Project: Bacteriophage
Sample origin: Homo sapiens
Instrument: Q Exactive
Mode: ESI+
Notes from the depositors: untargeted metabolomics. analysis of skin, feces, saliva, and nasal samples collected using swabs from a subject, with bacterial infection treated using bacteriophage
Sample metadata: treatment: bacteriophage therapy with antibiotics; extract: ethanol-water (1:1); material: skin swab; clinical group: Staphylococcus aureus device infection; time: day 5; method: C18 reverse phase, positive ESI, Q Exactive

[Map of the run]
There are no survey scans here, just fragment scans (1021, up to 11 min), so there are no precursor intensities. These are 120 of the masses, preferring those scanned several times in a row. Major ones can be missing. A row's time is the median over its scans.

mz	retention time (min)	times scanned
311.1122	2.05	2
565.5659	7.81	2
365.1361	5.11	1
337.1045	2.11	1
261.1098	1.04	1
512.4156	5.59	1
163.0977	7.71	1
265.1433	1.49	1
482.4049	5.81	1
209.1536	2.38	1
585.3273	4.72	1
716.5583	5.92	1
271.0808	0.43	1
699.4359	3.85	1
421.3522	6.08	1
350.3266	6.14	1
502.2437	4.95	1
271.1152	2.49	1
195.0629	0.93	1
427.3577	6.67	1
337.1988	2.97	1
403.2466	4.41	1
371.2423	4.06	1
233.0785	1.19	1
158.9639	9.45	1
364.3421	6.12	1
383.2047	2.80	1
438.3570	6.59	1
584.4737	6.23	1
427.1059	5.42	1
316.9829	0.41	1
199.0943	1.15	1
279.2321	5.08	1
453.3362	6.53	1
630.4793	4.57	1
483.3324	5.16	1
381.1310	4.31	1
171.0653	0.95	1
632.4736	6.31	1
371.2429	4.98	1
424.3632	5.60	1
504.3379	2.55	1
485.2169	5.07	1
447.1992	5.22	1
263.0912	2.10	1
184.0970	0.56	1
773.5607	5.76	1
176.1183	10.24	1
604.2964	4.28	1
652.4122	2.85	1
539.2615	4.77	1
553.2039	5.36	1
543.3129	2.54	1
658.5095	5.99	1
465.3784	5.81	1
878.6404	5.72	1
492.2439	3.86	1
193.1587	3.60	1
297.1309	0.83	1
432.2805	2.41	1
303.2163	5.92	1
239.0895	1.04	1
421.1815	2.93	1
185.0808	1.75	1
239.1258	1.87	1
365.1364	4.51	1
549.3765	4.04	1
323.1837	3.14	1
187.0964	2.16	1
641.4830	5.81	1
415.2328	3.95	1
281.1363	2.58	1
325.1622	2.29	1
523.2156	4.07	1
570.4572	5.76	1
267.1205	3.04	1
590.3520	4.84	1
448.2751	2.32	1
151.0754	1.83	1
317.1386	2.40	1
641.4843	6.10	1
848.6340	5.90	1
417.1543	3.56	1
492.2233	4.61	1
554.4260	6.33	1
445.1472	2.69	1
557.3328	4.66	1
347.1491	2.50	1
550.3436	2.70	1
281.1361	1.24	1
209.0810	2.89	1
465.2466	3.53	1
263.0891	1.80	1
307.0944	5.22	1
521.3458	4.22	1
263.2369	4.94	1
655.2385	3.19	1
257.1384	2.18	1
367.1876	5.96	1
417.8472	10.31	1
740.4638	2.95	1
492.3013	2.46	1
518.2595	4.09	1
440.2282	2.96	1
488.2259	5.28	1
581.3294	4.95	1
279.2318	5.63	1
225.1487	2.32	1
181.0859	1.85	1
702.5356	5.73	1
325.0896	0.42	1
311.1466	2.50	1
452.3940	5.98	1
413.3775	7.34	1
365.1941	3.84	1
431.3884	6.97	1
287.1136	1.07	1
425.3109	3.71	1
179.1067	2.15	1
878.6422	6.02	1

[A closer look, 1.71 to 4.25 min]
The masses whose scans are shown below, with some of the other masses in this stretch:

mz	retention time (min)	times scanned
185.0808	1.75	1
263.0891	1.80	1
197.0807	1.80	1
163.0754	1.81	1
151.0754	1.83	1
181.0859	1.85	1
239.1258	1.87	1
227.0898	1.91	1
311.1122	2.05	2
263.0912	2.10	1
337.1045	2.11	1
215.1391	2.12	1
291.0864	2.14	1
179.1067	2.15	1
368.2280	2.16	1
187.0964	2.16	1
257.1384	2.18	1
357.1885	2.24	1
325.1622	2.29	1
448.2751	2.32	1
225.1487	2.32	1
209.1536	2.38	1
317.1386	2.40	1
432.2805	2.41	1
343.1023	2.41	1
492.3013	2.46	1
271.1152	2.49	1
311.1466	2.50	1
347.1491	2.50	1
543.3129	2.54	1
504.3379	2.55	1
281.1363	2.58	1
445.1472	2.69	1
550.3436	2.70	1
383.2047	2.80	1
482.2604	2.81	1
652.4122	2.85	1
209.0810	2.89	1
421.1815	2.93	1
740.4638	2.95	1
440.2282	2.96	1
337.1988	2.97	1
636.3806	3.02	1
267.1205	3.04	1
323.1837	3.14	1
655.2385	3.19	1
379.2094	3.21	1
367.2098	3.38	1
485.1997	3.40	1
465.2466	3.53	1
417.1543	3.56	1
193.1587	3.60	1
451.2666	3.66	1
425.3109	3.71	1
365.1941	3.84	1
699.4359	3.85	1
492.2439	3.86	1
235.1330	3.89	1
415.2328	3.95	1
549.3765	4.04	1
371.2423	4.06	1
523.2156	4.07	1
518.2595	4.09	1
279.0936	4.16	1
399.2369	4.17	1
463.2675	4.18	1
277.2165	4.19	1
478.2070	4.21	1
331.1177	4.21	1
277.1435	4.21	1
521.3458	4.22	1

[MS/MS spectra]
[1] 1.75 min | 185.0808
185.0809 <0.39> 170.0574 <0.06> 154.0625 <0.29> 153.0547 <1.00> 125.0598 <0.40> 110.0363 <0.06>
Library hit: 3,4,5-Trimethoxyphenol; C9H12O4; [M+H]+; COc1cc(O)cc(OC)c1OC. Class: Phenols.
Peak assignments:
125.0598 = C7H9O2+ (C2H4O2 lost)
153.0547 = C8H9O3+ (CH4O lost)
154.0625 = C8H10O3+•
185.0809 = C9H13O4+ precursor

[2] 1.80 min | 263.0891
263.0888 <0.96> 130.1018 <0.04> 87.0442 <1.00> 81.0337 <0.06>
Tentative composition C12H16NaO5+. Another ion of the same compound would help confirm this.
Peak assignments:
81.0337 = C5H5O+
87.0442 = C4H7O2+
263.0888 = C12H16NaO5+ precursor

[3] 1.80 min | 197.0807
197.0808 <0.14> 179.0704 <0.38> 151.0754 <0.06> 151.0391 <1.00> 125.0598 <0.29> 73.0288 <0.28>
[M+H]+ of C10H12O4; best candidate, uncertain: beta-Hydroxypropiovanillone, COc1cc(C(=O)CCO)ccc1O. Likely class: Organooxygen compounds.
Ranked candidates for C10H12O4 [M+H]+:
58% beta-Hydroxypropiovanillone, COc1cc(C(=O)CCO)ccc1O
3% 3-hydroxy-1-(3-hydroxy-4-methoxyphenyl)propan-1-one, COc1ccc(C(=O)CCO)cc1O
39% none of these
Peak assignments:
73.0288 = C3H5O2+
125.0598 = C7H9O2+ (C3H4O2 lost)
151.0391 = C8H7O3+ (C2H6O lost)
151.0754 = C9H11O2+ (CH2O2 lost)
179.0704 = C10H11O3+ (H2O lost)
197.0808 = C10H13O4+ precursor

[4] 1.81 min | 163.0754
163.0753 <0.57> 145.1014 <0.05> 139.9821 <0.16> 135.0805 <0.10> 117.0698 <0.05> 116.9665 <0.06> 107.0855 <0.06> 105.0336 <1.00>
The ion is C10H11O2+.
Ranked candidates for C10H10O2 [M+H]+:
26% Allyl benzoate, C=CCOC(=O)c1ccccc1
10% Benzoylacetone, CC(=O)CC(=O)c1ccccc1
6% cyclopropyl benzoate, O=C(OC1CC1)c1ccccc1
58% none of these
Peak assignments:
105.0336 = C7H5O+ (C3H6O lost)
107.0855 = C8H11+ (C2O2 lost)
117.0698 = C9H9+ (CH2O2 lost)
135.0805 = C9H11O+ (CO lost)
163.0753 = C10H11O2+ precursor

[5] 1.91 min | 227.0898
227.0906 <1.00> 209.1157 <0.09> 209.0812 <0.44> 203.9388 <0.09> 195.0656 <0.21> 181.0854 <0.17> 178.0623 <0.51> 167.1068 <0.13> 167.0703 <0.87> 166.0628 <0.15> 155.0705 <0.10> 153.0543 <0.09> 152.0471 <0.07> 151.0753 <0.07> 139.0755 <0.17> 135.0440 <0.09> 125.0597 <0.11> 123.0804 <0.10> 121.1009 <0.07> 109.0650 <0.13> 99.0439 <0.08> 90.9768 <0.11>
Tentative composition C9H16NaO5+. The call may need more than this one scan.

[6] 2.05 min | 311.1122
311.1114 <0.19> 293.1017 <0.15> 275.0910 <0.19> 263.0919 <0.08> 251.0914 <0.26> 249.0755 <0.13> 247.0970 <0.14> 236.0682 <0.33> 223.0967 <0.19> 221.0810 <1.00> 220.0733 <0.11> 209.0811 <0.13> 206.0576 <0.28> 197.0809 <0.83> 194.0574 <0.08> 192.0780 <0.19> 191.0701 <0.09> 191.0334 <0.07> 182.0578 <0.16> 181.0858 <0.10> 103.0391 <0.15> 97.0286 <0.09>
The ion is C15H19O7+.
Peak assignments:
97.0286 = C5H5O2+
103.0391 = C4H7O3+
181.0858 = C10H13O3+
182.0578 = C9H10O4+•
191.0334 = C10H7O4+
191.0701 = C11H11O3+
192.0780 = C11H12O3+•
197.0809 = C10H13O4+
206.0576 = C11H10O4+•
209.0811 = C11H13O4+
220.0733 = C12H12O4+•
221.0810 = C12H13O4+ (C3H6O3 lost)
223.0967 = C12H15O4+ (C3H4O3 lost)
236.0682 = C12H12O5+•
247.0970 = C14H15O4+ (CH2O2 + H2O lost)
249.0755 = C13H13O5+ (C2H6O2 lost)
251.0914 = C13H15O5+ (C2H4O2 lost)
263.0919 = C14H15O5+ (CH4O2 lost)
275.0910 = C15H15O5+ (2 H2O lost)
293.1017 = C15H17O6+ (H2O lost)
311.1114 = C15H19O7+ precursor

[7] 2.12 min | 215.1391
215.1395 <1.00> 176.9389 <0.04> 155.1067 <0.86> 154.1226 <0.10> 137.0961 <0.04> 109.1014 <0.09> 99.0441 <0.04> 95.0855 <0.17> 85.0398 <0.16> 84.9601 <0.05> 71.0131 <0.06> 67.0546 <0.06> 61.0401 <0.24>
[M+H]+ of C10H18N2O3; best candidate, uncertain: Dethiobiotin, CC1NC(=O)NC1CCCCCC(=O)O.
Ranked candidates for C10H18N2O3 [M+H]+:
59% Dethiobiotin, CC1NC(=O)NC1CCCCCC(=O)O
41% none of these
Peak assignments:
67.0546 = C5H7+
71.0131 = C3H3O2+
85.0398 = C3H5N2O+
95.0855 = C7H11+
99.0441 = C5H7O2+
109.1014 = C8H13+
137.0961 = C9H13O+ (CH6N2O2 lost)
154.1226 = C9H16NO+ (CH3NO2 lost)
155.1067 = C9H15O2+ (CH4N2O lost)
215.1395 = C10H19N2O3+ precursor

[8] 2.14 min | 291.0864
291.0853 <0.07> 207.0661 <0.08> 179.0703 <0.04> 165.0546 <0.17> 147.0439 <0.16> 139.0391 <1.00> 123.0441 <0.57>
Putatively epicatechin (C15H14O6, [M+H]+): C1c2c(O)cc(O)cc2OC(c2ccc(O)c(O)c2)C1O The isomer 3`,4,4`,5,7-Pentahydroxyflavan (Oc1cc(O)c2c(c1)OC(c1ccc(O)c(O)c1)CC2O) fits about as well. (Phenylpropanoids and polyketides > Flavonoids).
Peak assignments:
123.0441 = C7H7O2+
139.0391 = C7H7O3+
147.0439 = C9H7O2+
165.0546 = C9H9O3+
179.0703 = C10H11O3+
207.0661 = C11H11O4+ (C4H4O2 lost)
291.0853 = C15H15O6+ precursor

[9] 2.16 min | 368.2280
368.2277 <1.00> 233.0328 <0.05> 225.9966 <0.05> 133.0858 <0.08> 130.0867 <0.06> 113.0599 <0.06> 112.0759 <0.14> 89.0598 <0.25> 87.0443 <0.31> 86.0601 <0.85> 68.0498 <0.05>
Tentative composition C16H34NO8+.
Peak assignments:
68.0498 = C4H6N+
86.0601 = C4H8NO+
87.0443 = C4H7O2+
89.0598 = C4H9O2+
112.0759 = C6H10NO+
113.0599 = C6H9O2+
130.0867 = C6H12NO2+
133.0858 = C6H13O3+
368.2277 = C16H34NO8+ precursor

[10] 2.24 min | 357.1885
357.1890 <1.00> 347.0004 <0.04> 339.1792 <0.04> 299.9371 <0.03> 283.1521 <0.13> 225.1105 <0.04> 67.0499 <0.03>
Ion C16H30NaO7+, likely [M+Na]+ of C16H30O7; structure open.
Peak assignments:
225.1105 = C10H18NaO4+
283.1521 = C13H24NaO5+ (C3H6O2 lost)
339.1792 = C16H28NaO6+ (H2O lost)
357.1890 = C16H30NaO7+ precursor

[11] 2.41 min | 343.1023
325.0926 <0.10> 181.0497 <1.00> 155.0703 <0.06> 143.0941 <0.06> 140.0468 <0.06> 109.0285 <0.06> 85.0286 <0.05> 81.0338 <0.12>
[M+H-H2O]+ of C15H20O10; a weak lead is COc1cc(C(=O)OCC2OC(O)C(O)C(O)C2O)cc(OC)c1O or something close to it. Likely class: Tannins.
Peak assignments:
81.0338 = C5H5O+
85.0286 = C4H5O2+
109.0285 = C6H5O2+
155.0703 = C8H11O3+
181.0497 = C9H9O4+
325.0926 = C15H17O8+ (H2O lost)

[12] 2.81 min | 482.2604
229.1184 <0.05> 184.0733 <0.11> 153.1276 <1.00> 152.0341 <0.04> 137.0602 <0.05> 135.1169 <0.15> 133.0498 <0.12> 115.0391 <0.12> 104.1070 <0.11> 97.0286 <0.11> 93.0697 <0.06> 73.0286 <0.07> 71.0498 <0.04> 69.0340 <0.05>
Ion C21H40NO11+, likely [M+NH4]+ of C21H36O11; structure open.
Peak assignments:
69.0340 = C4H5O+
71.0498 = C4H7O+
73.0286 = C3H5O2+
93.0697 = C7H9+
97.0286 = C5H5O2+
115.0391 = C5H7O3+
133.0498 = C5H9O4+
135.1169 = C10H15+
137.0602 = C8H9O2+
152.0341 = C7H6NO3+
153.1276 = C10H17O+

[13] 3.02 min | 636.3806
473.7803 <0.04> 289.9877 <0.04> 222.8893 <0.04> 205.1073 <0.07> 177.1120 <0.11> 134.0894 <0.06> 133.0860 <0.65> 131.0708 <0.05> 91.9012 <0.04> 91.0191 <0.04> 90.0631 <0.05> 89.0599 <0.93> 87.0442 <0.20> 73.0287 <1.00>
Ion C27H58NO15+, likely [M+NH4]+ of C27H54O15; structure open. Likely class: Carboxylic acids and derivatives.
Ranked candidates for C27H54O15 [M+NH4]+:
16% O=C(O)CCOCCOCCOCCOCCOCCOCCOCCOCCOCCOCCOCCOCCO
11% O=COCCOCCOCCOCCOCCOCCOCCOCCOCCOCCOCCOCCOCCO (in silico)
7% COC(=O)COCCOCCOCCOCCOCCOCCOCCOCCOCCOCCOCCOCCO
66% none of these
Peak assignments:
73.0287 = C3H5O2+
87.0442 = C4H7O2+
89.0599 = C4H9O2+
131.0708 = C6H11O3+
133.0860 = C6H13O3+
177.1120 = C8H17O4+
205.1073 = C9H17O5+

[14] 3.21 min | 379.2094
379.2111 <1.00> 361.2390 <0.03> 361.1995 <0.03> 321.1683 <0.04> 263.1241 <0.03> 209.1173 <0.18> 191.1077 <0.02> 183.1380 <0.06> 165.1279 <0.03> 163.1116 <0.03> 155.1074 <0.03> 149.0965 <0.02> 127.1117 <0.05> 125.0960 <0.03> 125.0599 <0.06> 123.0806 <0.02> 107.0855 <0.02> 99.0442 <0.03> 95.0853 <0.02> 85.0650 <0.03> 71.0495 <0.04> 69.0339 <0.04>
Precursor loses H2O to 361.1995. Fragments with one fitting formula: 165.1279 C11H17O+, 163.1116 C11H15O+, 149.0965 C10H13O+, 127.1117 C8H15O+, 125.0960 C8H13O+, 125.0599 C7H9O2+, 123.0806 C8H11O+, 107.0855 C8H11+, 99.0442 C5H7O2+, 95.0853 C7H11+, 85.0650 C5H9O+, 71.0495 C4H7O+, 69.0339 C4H5O+. Tentative formulas, best first: C19H32NaO6+ 0.22. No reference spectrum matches.

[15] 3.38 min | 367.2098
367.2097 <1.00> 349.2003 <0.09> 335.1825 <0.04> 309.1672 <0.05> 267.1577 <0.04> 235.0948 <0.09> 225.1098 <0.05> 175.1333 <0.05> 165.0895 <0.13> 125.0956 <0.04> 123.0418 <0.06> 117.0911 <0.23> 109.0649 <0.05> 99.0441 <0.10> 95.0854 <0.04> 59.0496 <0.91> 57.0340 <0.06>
Precursor loses H2O to 349.2003. Fragments with one fitting formula: 117.0911 C6H13O2+, 109.0649 C7H9O+, 99.0441 C5H7O2+, 59.0496 C3H7O+, 57.0340 C3H5O+. Formula: undetermined. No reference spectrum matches.

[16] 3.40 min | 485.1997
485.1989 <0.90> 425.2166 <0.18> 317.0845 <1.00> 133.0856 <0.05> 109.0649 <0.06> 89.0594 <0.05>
Ion C21H34NaO11+, likely [M+Na]+ of C21H34O11; structure open.
Peak assignments:
89.0594 = C4H9O2+
109.0649 = C7H9O+
133.0856 = C6H13O3+
317.0845 = C11H18NaO9+
485.1989 = C21H34NaO11+ precursor

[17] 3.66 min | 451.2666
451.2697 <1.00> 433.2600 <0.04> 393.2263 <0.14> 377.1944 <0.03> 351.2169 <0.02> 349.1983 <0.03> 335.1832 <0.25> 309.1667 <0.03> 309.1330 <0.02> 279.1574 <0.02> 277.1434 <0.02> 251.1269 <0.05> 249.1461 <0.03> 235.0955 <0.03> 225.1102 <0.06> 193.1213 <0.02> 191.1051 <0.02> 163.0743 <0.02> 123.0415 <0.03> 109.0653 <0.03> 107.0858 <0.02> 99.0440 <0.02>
Ion C23H40NaO7+, likely [M+Na]+ of C23H40O7; structure open. This scan alone may not settle the call.
Peak assignments:
99.0440 = C5H7O2+
107.0858 = C8H11+
109.0653 = C7H9O+
123.0415 = C5H8NaO2+
191.1051 = C10H16NaO2+
225.1102 = C10H18NaO4+
249.1461 = C13H22NaO3+
279.1574 = C14H24NaO4+
309.1667 = C15H26NaO5+
335.1832 = C17H28NaO5+
349.1983 = C18H30NaO5+
351.2169 = C20H31O5+
377.1944 = C19H30NaO6+ (C4H10O lost)
451.2697 = C23H40NaO7+ precursor

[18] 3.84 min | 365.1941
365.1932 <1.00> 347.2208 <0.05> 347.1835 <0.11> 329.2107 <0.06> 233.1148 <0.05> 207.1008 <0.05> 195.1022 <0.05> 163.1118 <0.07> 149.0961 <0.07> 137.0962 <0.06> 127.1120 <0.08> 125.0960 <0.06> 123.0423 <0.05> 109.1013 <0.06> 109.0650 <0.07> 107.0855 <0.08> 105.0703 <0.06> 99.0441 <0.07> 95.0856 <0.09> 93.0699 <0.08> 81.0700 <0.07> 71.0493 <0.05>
The ion is C18H30NaO6+.
Peak assignments:
71.0493 = C4H7O+
81.0700 = C6H9+
93.0699 = C7H9+
95.0856 = C7H11+
99.0441 = C5H7O2+
105.0703 = C8H9+
107.0855 = C8H11+
109.0650 = C7H9O+
109.1013 = C8H13+
123.0423 = C5H8NaO2+
125.0960 = C8H13O+
127.1120 = C8H15O+
137.0962 = C9H13O+
149.0961 = C10H13O+
163.1118 = C11H15O+
195.1022 = C11H15O3+
207.1008 = C12H15O3+
233.1148 = C12H18NaO3+
347.1835 = C18H28NaO5+ (H2O lost)
365.1932 = C18H30NaO6+ precursor

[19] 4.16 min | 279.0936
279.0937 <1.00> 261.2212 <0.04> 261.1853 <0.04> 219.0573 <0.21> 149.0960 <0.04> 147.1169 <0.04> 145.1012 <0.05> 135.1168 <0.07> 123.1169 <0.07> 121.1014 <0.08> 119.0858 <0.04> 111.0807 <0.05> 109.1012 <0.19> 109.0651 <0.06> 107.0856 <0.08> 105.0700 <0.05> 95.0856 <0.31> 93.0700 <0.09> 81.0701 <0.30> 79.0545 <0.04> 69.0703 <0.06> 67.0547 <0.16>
The ion is C18H16OP+.

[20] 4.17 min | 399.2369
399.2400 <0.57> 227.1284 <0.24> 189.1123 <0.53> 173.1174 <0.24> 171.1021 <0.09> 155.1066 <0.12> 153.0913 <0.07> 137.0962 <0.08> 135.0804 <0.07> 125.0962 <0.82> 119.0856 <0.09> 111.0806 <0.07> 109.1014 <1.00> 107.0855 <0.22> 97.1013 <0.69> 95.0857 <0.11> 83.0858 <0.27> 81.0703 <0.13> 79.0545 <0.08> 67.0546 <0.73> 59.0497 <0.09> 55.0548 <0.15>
Ion C21H35O7+, likely [M+H]+ of C21H34O7; structure open.
Peak assignments:
55.0548 = C4H7+
59.0497 = C3H7O+
67.0546 = C5H7+
79.0545 = C6H7+
81.0703 = C6H9+
83.0858 = C6H11+
95.0857 = C7H11+
97.1013 = C7H13+
107.0855 = C8H11+
109.1014 = C8H13+
111.0806 = C7H11O+
119.0856 = C9H11+
125.0962 = C8H13O+
135.0804 = C9H11O+
137.0962 = C9H13O+
153.0913 = C9H13O2+
155.1066 = C9H15O2+
171.1021 = C9H15O3+
173.1174 = C9H17O3+
189.1123 = C9H17O4+
227.1284 = C12H19O4+
399.2400 = C21H35O7+ precursor

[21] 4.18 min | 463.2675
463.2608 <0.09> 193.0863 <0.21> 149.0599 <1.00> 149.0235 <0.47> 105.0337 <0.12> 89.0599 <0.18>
Tentative composition C24H40NaO7+. Another ion of the same compound would help confirm this.
Peak assignments:
105.0337 = C7H5O+
149.0235 = C8H5O3+
149.0599 = C9H9O2+
193.0863 = C11H13O3+

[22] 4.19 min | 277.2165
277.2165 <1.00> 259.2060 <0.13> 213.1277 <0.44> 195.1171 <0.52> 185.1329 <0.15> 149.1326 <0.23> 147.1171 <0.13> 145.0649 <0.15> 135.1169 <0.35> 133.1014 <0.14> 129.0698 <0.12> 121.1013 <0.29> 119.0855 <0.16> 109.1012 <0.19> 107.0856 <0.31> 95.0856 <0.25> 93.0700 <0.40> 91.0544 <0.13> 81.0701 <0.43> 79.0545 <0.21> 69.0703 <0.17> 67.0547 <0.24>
The ion is C18H29O2+.
Peak assignments:
67.0547 = C5H7+
69.0703 = C5H9+
79.0545 = C6H7+
81.0701 = C6H9+
91.0544 = C7H7+
93.0700 = C7H9+
95.0856 = C7H11+
107.0856 = C8H11+
109.1012 = C8H13+
119.0855 = C9H11+
121.1013 = C9H13+
129.0698 = C10H9+
133.1014 = C10H13+
135.1169 = C10H15+
145.0649 = C10H9O+
147.1171 = C11H15+
149.1326 = C11H17+
259.2060 = C18H27O+ (H2O lost)
277.2165 = C18H29O2+ precursor

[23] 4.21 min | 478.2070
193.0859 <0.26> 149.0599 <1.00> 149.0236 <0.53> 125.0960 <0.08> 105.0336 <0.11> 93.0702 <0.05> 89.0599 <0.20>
Tentative formulas, best first: C24H32NO9+ 0.86. The first would be C24H28O9 as [M+NH4]+. Assuming C24H32NO9+: fragment formulas: 193.0859 C11H13O3+, 149.0599 C9H9O2+, 149.0236 C8H5O3+, 125.0960 C8H13O+, 105.0336 C7H5O+, 93.0702 C7H9+, 89.0599 C4H9O2+. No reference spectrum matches.

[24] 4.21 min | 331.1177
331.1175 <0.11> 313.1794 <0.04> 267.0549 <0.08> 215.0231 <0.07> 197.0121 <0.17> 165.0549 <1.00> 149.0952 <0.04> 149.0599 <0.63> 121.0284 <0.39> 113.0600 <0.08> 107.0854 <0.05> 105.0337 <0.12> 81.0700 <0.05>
Ion C18H19O6+, likely [M+H]+ of C18H18O6; structure open.
Ranked candidates for C18H18O6 [M+H]+:
9% O=C(OCCOCCOC(=O)c1ccc(O)cc1)c1ccccc1 (in silico)
8% O=C(OCCOCCOC(=O)c1ccccc1O)c1ccccc1 (in silico)
83% none of these
Peak assignments:
81.0700 = C6H9+
105.0337 = C7H5O+
107.0854 = C8H11+
113.0600 = C6H9O2+
121.0284 = C7H5O2+
149.0599 = C9H9O2+
165.0549 = C9H9O3+
331.1175 = C18H19O6+ precursor

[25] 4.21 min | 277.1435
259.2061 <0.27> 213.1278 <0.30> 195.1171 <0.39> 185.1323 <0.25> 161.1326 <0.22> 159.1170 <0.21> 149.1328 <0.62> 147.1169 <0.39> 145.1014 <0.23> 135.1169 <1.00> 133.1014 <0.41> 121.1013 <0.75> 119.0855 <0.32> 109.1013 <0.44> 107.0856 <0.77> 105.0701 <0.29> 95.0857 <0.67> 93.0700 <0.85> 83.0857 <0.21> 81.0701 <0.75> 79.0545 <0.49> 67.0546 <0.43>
Tentative composition C16H21O4+.
Peak assignments:
67.0546 = C5H7+
79.0545 = C6H7+
81.0701 = C6H9+
83.0857 = C6H11+
93.0700 = C7H9+
95.0857 = C7H11+
105.0701 = C8H9+
107.0856 = C8H11+
109.1013 = C8H13+
119.0855 = C9H11+
121.1013 = C9H13+
133.1014 = C10H13+
135.1169 = C10H15+
145.1014 = C11H13+
147.1169 = C11H15+
149.1328 = C11H17+
159.1170 = C12H15+
161.1326 = C12H17+
185.1323 = C14H17+ (C2H4O4 lost)
195.1171 = C15H15+
213.1278 = C15H17O+ (CH2O2 + H2O lost)

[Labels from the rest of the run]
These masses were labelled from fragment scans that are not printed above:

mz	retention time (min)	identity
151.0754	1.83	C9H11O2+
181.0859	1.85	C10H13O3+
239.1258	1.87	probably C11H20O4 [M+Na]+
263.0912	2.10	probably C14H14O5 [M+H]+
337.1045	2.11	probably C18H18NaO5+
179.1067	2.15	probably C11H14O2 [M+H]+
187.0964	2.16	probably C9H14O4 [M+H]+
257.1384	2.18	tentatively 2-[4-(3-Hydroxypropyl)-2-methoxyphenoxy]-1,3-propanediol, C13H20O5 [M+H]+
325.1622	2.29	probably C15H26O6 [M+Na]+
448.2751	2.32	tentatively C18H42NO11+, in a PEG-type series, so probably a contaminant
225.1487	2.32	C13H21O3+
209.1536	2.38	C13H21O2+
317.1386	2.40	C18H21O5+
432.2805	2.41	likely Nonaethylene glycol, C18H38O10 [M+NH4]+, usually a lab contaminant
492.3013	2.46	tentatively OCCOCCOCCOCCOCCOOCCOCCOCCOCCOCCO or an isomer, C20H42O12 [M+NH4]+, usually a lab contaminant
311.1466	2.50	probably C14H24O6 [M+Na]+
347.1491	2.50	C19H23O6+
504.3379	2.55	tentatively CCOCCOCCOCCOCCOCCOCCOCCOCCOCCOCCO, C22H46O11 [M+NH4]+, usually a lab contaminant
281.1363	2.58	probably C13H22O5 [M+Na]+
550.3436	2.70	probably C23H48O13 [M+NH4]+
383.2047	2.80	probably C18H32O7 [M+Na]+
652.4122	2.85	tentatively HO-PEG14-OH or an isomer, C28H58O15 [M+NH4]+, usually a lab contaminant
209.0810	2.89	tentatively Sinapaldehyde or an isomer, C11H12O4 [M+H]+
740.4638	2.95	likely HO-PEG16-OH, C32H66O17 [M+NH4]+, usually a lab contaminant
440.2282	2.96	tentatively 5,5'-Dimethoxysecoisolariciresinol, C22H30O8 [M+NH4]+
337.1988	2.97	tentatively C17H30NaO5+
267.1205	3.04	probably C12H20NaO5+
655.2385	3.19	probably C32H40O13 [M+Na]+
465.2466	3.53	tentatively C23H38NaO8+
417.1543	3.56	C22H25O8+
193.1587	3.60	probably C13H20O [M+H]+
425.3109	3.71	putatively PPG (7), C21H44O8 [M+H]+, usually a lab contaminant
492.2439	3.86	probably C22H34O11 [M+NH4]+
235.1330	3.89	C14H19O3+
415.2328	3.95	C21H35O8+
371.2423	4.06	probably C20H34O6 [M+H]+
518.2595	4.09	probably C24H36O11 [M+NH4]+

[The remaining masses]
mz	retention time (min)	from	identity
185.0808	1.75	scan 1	putatively 3,4,5-Trimethoxyphenol, C9H12O4 [M+H]+
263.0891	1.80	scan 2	tentatively C12H16NaO5+
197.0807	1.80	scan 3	tentatively beta-Hydroxypropiovanillone, C10H12O4 [M+H]+
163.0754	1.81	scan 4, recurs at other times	C10H11O2+ (perhaps background, or a peak's tail)
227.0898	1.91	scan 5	tentatively C9H16NaO5+
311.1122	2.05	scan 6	C15H19O7+
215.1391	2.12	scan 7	tentatively Dethiobiotin, C10H18N2O3 [M+H]+
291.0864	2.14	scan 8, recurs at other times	putatively epicatechin or an isomer, C15H14O6 [M+H]+ (perhaps background, or a peak's tail)
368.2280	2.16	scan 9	tentatively C16H34NO8+
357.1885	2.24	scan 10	probably C16H30O7 [M+Na]+
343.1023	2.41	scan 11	tentatively COc1cc(C(=O)OCC2OC(O)C(O)C(O)C2O)cc(OC)c1O or an isomer, C15H20O10 [M+H-H2O]+
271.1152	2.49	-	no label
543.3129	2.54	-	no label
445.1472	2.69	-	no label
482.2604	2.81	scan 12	probably C21H36O11 [M+NH4]+
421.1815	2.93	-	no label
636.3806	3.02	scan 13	probably C27H54O15 [M+NH4]+
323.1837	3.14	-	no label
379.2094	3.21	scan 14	no label
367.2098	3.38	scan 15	no label
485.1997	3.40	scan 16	probably C21H34O11 [M+Na]+
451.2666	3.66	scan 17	probably C23H40O7 [M+Na]+
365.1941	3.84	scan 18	C18H30NaO6+
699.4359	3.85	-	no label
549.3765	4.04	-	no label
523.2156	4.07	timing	probably [M+Na]+ of the molecule that gives 518.2595 (C24H36O11)
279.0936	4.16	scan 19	probably C18H16OP+
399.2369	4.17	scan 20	probably C21H34O7 [M+H]+
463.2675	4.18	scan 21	tentatively C24H40NaO7+
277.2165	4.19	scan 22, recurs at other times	C18H29O2+ (perhaps background, or a peak's tail)
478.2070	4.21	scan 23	no label
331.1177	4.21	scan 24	probably C18H18O6 [M+H]+
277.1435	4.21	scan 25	tentatively C16H21O4+
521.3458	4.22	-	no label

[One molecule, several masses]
- At 4.09 min, 2 masses probably come from one molecule, C24H36O11: 518.2595 [M+NH4]+ and 523.2156 [M+Na]+.